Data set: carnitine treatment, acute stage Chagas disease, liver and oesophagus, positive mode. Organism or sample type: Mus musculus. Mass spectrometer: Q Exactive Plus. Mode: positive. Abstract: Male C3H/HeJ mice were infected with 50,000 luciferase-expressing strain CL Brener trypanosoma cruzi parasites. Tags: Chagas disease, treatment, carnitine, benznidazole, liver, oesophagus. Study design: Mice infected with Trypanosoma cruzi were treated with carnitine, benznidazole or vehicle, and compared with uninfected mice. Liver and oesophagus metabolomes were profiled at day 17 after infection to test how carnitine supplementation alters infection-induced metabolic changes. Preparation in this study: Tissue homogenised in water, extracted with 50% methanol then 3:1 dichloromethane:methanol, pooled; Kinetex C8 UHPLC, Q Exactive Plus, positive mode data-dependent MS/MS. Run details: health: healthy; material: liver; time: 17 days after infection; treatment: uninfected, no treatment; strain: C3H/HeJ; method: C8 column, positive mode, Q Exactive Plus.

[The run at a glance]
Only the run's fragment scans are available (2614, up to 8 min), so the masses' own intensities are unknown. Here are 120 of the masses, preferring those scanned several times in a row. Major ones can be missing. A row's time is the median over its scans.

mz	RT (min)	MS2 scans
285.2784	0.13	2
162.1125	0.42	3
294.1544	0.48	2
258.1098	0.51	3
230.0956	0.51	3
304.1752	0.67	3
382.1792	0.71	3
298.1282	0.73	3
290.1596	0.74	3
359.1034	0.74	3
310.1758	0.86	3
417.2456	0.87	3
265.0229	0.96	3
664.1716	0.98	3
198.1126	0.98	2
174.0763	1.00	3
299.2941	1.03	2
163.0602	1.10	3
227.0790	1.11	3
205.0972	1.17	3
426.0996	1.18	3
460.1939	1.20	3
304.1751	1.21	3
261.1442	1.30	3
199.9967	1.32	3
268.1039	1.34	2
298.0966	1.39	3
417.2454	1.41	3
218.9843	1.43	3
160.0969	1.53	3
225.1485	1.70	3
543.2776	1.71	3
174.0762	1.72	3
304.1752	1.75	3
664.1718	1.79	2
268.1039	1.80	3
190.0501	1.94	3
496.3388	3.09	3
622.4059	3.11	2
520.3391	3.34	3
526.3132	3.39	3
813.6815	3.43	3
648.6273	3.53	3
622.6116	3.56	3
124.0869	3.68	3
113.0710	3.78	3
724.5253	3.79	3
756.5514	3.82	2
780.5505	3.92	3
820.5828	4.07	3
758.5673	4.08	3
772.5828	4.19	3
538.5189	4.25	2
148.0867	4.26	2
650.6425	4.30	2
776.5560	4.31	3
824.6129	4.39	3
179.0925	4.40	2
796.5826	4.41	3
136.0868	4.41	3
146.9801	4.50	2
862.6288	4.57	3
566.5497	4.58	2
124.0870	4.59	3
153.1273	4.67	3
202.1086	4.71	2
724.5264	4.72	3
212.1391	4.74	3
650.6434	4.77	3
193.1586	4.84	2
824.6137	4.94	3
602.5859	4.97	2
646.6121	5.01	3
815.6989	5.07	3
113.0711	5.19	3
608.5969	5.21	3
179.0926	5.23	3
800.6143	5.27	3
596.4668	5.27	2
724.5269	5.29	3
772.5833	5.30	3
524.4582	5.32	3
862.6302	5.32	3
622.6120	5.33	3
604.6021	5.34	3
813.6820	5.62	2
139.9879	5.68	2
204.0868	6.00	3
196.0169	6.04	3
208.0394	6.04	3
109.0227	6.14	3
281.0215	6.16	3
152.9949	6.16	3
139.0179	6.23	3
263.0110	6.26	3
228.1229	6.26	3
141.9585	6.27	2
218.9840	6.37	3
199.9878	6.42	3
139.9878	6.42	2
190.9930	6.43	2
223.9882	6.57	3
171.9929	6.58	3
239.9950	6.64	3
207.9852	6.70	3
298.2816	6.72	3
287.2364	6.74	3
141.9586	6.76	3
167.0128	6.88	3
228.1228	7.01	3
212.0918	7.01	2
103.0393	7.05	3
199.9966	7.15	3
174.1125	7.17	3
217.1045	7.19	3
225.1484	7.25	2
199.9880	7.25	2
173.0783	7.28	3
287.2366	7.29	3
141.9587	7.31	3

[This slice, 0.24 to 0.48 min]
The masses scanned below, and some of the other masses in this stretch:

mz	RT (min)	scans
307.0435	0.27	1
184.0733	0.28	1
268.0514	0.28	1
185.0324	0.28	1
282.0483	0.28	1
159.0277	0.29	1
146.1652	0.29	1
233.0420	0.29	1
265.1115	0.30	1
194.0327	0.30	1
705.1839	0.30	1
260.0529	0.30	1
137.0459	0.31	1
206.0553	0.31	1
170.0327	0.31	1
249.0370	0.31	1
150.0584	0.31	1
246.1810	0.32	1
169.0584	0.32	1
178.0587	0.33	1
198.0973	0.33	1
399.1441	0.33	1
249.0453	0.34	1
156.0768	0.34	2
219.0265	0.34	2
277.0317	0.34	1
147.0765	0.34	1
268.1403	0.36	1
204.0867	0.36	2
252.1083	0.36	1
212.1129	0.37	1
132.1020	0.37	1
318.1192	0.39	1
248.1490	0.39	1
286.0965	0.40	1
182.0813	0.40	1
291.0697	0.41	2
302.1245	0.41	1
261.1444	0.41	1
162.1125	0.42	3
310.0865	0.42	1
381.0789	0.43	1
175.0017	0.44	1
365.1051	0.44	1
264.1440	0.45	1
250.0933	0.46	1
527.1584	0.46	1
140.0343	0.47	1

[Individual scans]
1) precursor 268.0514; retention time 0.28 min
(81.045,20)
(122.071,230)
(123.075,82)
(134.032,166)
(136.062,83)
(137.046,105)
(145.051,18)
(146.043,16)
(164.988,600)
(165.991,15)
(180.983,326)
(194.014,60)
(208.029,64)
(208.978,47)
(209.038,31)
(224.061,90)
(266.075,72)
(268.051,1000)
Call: Likely Ergothioneine, C[N+](C)(C)C(Cc1cnc([S-])[nH]1)C(=O)O (C9H15N3O2S, [M+K]+). (p = 0.72). Class: Carboxylic acids and derivatives. Another ion of the same compound would help confirm this.
Peak formulas, by exact mass: m/z 122.071 C6H8N3+; m/z 164.988 C5H6KN2S+; m/z 180.983 C5H6KN2OS+ (loss of C4H9NO); m/z 194.014 C6H9KN3S+ (loss of C3H6O2); m/z 208.978 C6H6KN2O2S+ from *C(Cc1cnc([S-])[nH]1)C(=O)O; m/z 224.061 C8H15KN3S+ (loss of CO2); m/z 268.051 precursor

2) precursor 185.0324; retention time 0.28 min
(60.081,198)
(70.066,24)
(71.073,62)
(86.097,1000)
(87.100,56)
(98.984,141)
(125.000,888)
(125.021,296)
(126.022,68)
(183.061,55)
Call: The ion is C5H10KN2O3+. Another ion of the same compound would help confirm this.

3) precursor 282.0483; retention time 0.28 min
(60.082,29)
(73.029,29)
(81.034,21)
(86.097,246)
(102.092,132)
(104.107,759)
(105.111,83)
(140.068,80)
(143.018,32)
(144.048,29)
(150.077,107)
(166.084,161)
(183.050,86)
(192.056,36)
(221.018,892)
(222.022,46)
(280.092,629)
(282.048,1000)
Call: Low-mass fragments fit 102.092 C5H12NO+. No confident formula. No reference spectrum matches.

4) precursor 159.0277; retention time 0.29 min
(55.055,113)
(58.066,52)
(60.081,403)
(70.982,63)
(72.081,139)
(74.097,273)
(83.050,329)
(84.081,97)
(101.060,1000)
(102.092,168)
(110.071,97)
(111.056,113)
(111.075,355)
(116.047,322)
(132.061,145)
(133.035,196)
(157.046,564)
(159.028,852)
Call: Low-mass fragments fit 83.050 C5H7O+, 55.055 C4H7+. No confident formula. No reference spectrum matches.

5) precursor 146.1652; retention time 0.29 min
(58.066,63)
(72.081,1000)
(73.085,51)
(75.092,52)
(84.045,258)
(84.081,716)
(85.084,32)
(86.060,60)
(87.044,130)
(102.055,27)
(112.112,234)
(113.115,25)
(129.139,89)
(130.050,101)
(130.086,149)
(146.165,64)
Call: C7H19N3, seen as [M+H]+; assigned to spermidine, NCCCCNCCCN. Much of the strong signal is not assigned to this ion.

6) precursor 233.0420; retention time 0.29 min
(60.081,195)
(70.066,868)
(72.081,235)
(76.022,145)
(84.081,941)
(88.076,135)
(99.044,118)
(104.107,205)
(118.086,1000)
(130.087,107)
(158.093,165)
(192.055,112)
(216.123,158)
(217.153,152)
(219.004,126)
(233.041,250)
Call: Low-mass fragments fit 88.076 C4H10NO+, 84.081 C5H10N+, 72.081 C4H10N+. Possible markers: 84.081 (lysine or pipecolate immonium). No confident formula. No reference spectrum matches.

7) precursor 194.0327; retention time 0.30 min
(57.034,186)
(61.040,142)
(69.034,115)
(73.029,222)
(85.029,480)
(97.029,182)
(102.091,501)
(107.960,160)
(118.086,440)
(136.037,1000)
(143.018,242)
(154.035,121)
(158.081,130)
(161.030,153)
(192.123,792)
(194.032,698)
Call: The ion is C6H9KN3O2+. Another ion of the same compound would help confirm this.

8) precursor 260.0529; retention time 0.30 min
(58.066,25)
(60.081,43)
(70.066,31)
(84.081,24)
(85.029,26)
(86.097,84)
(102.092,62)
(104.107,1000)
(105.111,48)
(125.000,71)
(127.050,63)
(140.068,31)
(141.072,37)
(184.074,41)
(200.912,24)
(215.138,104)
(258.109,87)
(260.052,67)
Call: Low-mass fragments fit 127.050 C5H7N2O2+, 104.107 C5H14NO+. Possible markers: 104.107 (choline). Formula candidates: C6H15NO8P+, score 0.29. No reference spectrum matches.

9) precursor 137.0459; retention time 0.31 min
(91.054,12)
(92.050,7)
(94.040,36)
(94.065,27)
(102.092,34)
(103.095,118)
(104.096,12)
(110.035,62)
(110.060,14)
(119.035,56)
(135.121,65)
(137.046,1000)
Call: The ion is C5H5N4O+.

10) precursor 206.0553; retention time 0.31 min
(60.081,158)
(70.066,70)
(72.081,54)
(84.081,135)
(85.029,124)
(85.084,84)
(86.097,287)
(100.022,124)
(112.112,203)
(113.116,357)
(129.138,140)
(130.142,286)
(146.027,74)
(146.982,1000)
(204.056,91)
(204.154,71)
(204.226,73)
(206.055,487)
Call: Likely Phosphocholine, C[N+](C)(C)CCOP(=O)([O-])O (C5H14NO4P, [M+Na]+). A better scan would help confirm this. (p = 0.83).
Peak formulas, by exact mass: m/z 60.081 C3H10N+ protonated trimethylamine; m/z 70.066 C4H8N+; m/z 72.081 C4H10N+; m/z 84.081 C5H10N+; m/z 86.097 C5H12N+; m/z 146.982 C2H5NaO4P+ (loss of C3H9N); m/z 206.055 precursor
Ranked candidates for C5H14NO4P [M+Na]+: Phosphocholine, C[N+](C)(C)CCOP(=O)([O-])O 83%; not listed 17%

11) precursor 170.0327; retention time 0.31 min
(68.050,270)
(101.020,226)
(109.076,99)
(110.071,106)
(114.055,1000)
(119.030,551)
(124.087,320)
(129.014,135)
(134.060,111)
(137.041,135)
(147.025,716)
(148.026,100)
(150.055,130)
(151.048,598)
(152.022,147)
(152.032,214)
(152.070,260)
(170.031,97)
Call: Mass differences fit H2O to 152.022. No confident formula. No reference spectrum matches.

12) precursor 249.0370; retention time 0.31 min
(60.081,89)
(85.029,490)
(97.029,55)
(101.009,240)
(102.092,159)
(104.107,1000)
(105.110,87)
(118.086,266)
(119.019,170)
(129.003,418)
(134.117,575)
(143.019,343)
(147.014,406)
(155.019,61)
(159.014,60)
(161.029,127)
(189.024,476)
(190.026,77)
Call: Low-mass fragments fit 85.029 C4H5O2+. Possible markers: 85.029 (the acylcarnitine marker). No confident formula. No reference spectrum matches.

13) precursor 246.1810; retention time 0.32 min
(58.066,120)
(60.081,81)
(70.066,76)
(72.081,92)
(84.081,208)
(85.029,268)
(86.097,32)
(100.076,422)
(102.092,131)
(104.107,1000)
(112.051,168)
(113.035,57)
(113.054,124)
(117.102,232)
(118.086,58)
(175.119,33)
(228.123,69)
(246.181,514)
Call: Ion formula probably C11H24N3O3+. This spectrum alone may not be enough to confirm it. (p = 0.59).
Peak formulas, by exact mass: m/z 58.066 C3H8N+; m/z 60.081 C3H10N+; m/z 70.066 C4H8N+; m/z 72.081 C4H10N+; m/z 84.081 C5H10N+; m/z 85.029 C4H5O2+; m/z 100.076 C5H10NO+; m/z 102.092 C5H12NO+; m/z 104.107 C5H14NO+; m/z 112.051 C4H6N3O+; m/z 113.035 C4H5N2O2+; m/z 117.102 C5H13N2O+; m/z 118.086 C5H12NO2+; m/z 246.181 precursor
Ranked candidates for C11H24N3O3 [M]+: C[N+](C)(C)CC(=O)NCCCCC(N)C(=O)O 15%; C[N+](C)(C)CC(=O)NC(CCCCN)C(=O)O (in silico) 4%; not listed 81%

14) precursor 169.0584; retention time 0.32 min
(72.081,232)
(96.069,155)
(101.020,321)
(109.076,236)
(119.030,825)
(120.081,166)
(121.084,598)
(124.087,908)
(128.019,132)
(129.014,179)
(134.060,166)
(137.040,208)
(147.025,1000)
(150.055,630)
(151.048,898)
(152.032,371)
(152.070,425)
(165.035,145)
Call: Ion formula probably C5H10N2NaO3+. Much of the strong signal is not assigned to this ion.

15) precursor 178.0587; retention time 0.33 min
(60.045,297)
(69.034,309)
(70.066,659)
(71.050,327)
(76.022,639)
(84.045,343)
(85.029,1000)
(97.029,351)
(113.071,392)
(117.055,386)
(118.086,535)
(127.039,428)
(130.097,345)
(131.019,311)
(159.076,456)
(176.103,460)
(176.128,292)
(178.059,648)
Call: Low-mass fragments fit 117.055 C5H9O3+, 113.071 C5H9N2O+, 85.029 C4H5O2+, 84.045 C4H6NO+, 71.050 C4H7O+, 70.066 C4H8N+, 69.034 C4H5O+, 60.045 C2H6NO+. Possible markers: 84.045 (glutamate or glutamine fragment), 70.066 (proline immonium). No confident formula. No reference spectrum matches.

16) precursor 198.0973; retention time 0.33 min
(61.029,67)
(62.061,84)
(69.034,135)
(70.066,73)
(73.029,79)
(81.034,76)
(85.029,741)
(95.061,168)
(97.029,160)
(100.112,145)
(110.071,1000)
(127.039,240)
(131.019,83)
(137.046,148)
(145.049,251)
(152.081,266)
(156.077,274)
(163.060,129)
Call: Ion formula probably C6H16NO6+.

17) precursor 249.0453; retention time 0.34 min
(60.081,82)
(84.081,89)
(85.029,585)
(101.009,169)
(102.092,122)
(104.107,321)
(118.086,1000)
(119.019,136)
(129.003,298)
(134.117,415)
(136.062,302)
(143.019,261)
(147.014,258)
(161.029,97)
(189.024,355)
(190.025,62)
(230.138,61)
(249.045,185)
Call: Mass differences fit C2H4O2 to 189.024. No confident formula. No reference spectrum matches.

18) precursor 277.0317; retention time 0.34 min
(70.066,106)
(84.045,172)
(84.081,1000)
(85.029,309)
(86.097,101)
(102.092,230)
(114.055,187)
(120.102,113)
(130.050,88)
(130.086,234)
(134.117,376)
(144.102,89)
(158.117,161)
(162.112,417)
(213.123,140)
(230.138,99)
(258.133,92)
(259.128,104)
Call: Low-mass fragments fit 130.050 C5H8NO3+, 114.055 C5H8NO2+, 85.029 C4H5O2+, 84.045 C4H6NO+, 70.066 C4H8N+. Possible markers: 84.045 (glutamate or glutamine fragment). No confident formula. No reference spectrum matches.

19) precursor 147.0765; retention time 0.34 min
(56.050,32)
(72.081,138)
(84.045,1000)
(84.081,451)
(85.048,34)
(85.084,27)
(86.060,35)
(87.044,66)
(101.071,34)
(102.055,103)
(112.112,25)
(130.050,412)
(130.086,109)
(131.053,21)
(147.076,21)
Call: Likely Glutamine, NC(=O)CCC(N)C(=O)O (C5H10N2O3, [M+H]+). (p = 0.89). Class: Carboxylic acids and derivatives.
Peak formulas, by exact mass: m/z 72.081 C4H10N+ (loss of CHNO3); m/z 84.045 C4H6NO+ (loss of CH5NO2); m/z 87.044 C4H7O2+ (loss of CH4N2O); m/z 102.055 C4H8NO2+ (loss of CH3NO); m/z 130.050 C5H8NO3+ (loss of NH3); m/z 147.076 precursor
Ranked candidates for C5H10N2O3 [M+H]+: Glutamine, NC(=O)CCC(N)C(=O)O 89%; not listed 11%

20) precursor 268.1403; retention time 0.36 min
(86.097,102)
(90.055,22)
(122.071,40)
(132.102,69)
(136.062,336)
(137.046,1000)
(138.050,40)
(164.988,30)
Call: Ion C11H18N5O3+, likely [M+H]+ of C11H17N5O3; structure open. (p = 0.89). Class: Carboxylic acids and derivatives.
Peak formulas, by exact mass: m/z 86.097 C5H12N+; m/z 122.071 C6H8N3+; m/z 132.102 C6H14NO2+; m/z 136.062 C5H6N5+; m/z 137.046 C5H5N4O+

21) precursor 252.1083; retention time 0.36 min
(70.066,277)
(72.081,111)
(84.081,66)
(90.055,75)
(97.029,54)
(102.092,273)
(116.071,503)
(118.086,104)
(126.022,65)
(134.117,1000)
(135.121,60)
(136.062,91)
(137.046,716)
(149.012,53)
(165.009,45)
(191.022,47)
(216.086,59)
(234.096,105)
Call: Ion formula probably C10H14N5O3+. A better scan would help confirm this. (p = 0.83).
Peak formulas, by exact mass: m/z 70.066 C4H8N+; m/z 72.081 C4H10N+; m/z 84.081 C5H10N+; m/z 90.055 C3H8NO2+; m/z 97.029 C5H5O2+; m/z 116.071 C5H10NO2+; m/z 136.062 C5H6N5+; m/z 137.046 C5H5N4O+

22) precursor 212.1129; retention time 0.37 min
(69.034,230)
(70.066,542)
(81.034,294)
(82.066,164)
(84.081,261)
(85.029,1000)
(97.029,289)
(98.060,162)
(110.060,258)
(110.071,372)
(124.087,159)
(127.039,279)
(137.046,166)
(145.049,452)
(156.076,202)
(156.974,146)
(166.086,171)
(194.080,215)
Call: Ion formula probably C7H18NO6+. Another ion of the same compound would help confirm this. (p = 0.57).
Peak formulas, by exact mass: m/z 69.034 C4H5O+; m/z 81.034 C5H5O+; m/z 85.029 C4H5O2+; m/z 97.029 C5H5O2+; m/z 127.039 C6H7O3+; m/z 137.046 C4H9O5+ (loss of C3H9NO); m/z 145.049 C6H9O4+

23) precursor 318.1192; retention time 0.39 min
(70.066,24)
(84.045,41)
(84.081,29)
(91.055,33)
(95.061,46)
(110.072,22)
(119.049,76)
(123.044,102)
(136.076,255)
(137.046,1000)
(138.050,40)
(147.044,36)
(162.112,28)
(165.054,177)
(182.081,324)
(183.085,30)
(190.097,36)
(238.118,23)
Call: No confident formula. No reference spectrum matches.

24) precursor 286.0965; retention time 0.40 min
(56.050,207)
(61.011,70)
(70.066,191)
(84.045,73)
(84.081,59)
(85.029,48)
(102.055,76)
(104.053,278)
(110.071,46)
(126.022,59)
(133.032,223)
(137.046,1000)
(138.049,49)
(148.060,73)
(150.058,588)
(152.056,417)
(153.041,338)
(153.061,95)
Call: Low-mass fragments fit 102.055 C4H8NO2+, 84.081 C5H10N+, 84.045 C4H6NO+, 70.066 C4H8N+, 56.050 C3H6N+. Possible markers: 70.066 (proline immonium). No confident formula. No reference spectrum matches.

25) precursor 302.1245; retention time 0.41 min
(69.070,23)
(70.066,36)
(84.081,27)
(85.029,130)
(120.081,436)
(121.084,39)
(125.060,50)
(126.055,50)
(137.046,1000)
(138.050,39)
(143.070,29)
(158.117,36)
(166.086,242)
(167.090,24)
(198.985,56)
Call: Low-mass fragments fit 120.081 C8H10N+, 85.029 C4H5O2+. Possible markers: 120.081 (phenylalanine immonium). Formula candidates: C14H24NO2S2+, score 0.18; C13H20NO7+, score 0.12. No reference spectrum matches.

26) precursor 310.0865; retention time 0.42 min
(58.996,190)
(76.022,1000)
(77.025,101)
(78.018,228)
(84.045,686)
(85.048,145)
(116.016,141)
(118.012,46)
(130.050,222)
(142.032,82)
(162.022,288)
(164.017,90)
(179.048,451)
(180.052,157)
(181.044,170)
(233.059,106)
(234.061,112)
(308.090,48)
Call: Mass differences fit C5H7NO3 to 181.044. Low-mass fragments fit 130.050 C5H8NO3+, 84.045 C4H6NO+. Possible markers: 84.045 (glutamate or glutamine fragment). No confident formula. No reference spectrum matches.

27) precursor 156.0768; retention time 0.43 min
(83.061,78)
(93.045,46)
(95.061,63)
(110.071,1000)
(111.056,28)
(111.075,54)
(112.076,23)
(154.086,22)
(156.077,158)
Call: Putatively histidine (C6H9N3O2, [M+H]+): NC(Cc1cnc[nH]1)C(=O)O.
Peak formulas, by exact mass: m/z 83.061 C4H7N2+ from *Cc1cnc[nH]1; m/z 93.045 C5H5N2+ (loss of CH5NO2); m/z 95.061 C5H7N2+ (loss of CH3NO2); m/z 110.071 C5H8N3+ histidine immonium; m/z 156.077 precursor

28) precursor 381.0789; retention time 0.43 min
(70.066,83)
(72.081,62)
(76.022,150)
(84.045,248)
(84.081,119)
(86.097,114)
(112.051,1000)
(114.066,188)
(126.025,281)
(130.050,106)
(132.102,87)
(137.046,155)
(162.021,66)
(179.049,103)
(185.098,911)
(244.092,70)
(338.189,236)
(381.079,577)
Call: Low-mass fragments fit 130.050 C5H8NO3+, 86.097 C5H12N+, 84.081 C5H10N+, 84.045 C4H6NO+, 72.081 C4H10N+, 70.066 C4H8N+. Possible markers: 84.045 (glutamate or glutamine fragment). No confident formula. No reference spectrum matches.

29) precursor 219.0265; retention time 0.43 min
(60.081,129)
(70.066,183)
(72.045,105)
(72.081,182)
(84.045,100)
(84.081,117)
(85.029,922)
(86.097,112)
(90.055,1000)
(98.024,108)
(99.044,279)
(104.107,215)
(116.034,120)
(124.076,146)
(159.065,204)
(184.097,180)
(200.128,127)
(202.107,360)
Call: Low-mass fragments fit 116.034 C4H6NO3+, 98.024 C4H4NO2+, 90.055 C3H8NO2+, 85.029 C4H5O2+, 84.045 C4H6NO+, 72.045 C3H6NO+, 70.066 C4H8N+. Possible markers: 85.029 (the acylcarnitine marker), 70.066 (proline immonium). No confident formula. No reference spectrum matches.

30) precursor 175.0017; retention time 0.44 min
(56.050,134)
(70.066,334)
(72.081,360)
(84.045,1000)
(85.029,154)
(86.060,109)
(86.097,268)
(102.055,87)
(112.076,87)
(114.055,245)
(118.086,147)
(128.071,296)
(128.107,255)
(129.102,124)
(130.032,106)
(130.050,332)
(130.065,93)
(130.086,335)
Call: No confident formula. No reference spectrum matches.

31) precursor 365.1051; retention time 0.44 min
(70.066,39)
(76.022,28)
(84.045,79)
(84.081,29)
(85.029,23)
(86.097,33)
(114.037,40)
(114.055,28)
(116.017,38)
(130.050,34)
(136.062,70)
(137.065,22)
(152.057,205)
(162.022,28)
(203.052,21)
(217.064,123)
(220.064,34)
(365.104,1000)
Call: Mass differences fit C6H10O5 to 203.052. Low-mass fragments fit 130.050 C5H8NO3+, 114.055 C5H8NO2+, 86.097 C5H12N+, 85.029 C4H5O2+, 84.081 C5H10N+, 84.045 C4H6NO+, 70.066 C4H8N+. Possible markers: 84.045 (glutamate or glutamine fragment), 70.066 (proline immonium). No confident formula. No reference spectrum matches.

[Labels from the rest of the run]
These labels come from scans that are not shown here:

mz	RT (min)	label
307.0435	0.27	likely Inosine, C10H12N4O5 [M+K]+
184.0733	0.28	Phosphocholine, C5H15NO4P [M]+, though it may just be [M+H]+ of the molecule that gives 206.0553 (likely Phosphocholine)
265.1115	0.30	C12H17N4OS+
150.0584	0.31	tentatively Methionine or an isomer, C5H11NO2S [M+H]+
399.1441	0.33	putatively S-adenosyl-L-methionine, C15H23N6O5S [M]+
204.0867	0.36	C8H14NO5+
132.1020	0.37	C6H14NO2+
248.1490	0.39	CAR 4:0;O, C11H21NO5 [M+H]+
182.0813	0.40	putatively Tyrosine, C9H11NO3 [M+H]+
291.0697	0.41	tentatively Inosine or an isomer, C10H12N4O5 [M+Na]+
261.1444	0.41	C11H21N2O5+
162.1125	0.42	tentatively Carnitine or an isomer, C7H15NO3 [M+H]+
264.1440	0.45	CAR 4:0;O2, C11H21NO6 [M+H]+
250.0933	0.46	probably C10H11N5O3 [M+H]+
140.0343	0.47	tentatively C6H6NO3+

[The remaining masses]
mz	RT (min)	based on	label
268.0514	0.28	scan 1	likely Ergothioneine, C9H15N3O2S [M+K]+
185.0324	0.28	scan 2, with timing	probably [M+K]+ of the molecule that gives 147.0765 (likely Glutamine)
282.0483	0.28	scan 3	unassigned
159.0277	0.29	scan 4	unassigned
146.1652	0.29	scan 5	likely spermidine, C7H19N3 [M+H]+ (the spectrum may be mixed)
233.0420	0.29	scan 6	unassigned
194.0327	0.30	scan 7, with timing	probably [M+K]+ of the molecule that gives 156.0768 (putatively histidine)
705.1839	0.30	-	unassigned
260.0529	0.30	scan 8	unassigned
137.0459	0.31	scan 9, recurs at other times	probably C5H5N4O+ (perhaps background, or a peak's tail)
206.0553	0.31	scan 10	likely Phosphocholine, C5H14NO4P [M+Na]+
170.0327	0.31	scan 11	unassigned
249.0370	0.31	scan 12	unassigned
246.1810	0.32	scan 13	tentatively C11H24N3O3+
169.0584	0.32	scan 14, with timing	probably [M+Na]+ of the molecule that gives 147.0765 (likely Glutamine)
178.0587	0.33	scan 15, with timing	probably [M+Na]+ of the molecule that gives 156.0768 (putatively histidine)
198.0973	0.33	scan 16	tentatively C6H16NO6+
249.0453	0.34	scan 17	unassigned
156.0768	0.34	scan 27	putatively histidine, C6H9N3O2 [M+H]+
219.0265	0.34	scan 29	unassigned
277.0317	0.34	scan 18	unassigned
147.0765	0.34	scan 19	likely Glutamine, C5H10N2O3 [M+H]+
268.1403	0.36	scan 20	probably C11H17N5O3 [M+H]+
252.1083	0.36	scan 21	tentatively C10H14N5O3+
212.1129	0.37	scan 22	tentatively C7H18NO6+
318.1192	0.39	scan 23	unassigned
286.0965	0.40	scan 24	unassigned
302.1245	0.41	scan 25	unassigned
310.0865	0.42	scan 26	unassigned
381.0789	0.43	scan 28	unassigned
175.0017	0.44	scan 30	unassigned
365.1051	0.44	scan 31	unassigned
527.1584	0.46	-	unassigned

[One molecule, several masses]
- At 0.34 min, 3 masses probably come from one molecule, putatively histidine (C6H9N3O2): 156.0768 [M+H]+, 178.0587 [M+Na]+ and 194.0327 [M+K]+.
- At 0.34 min, 3 masses probably come from one molecule, likely Glutamine (C5H10N2O3): 147.0765 [M+H]+, 169.0584 [M+Na]+ and 185.0324 [M+K]+.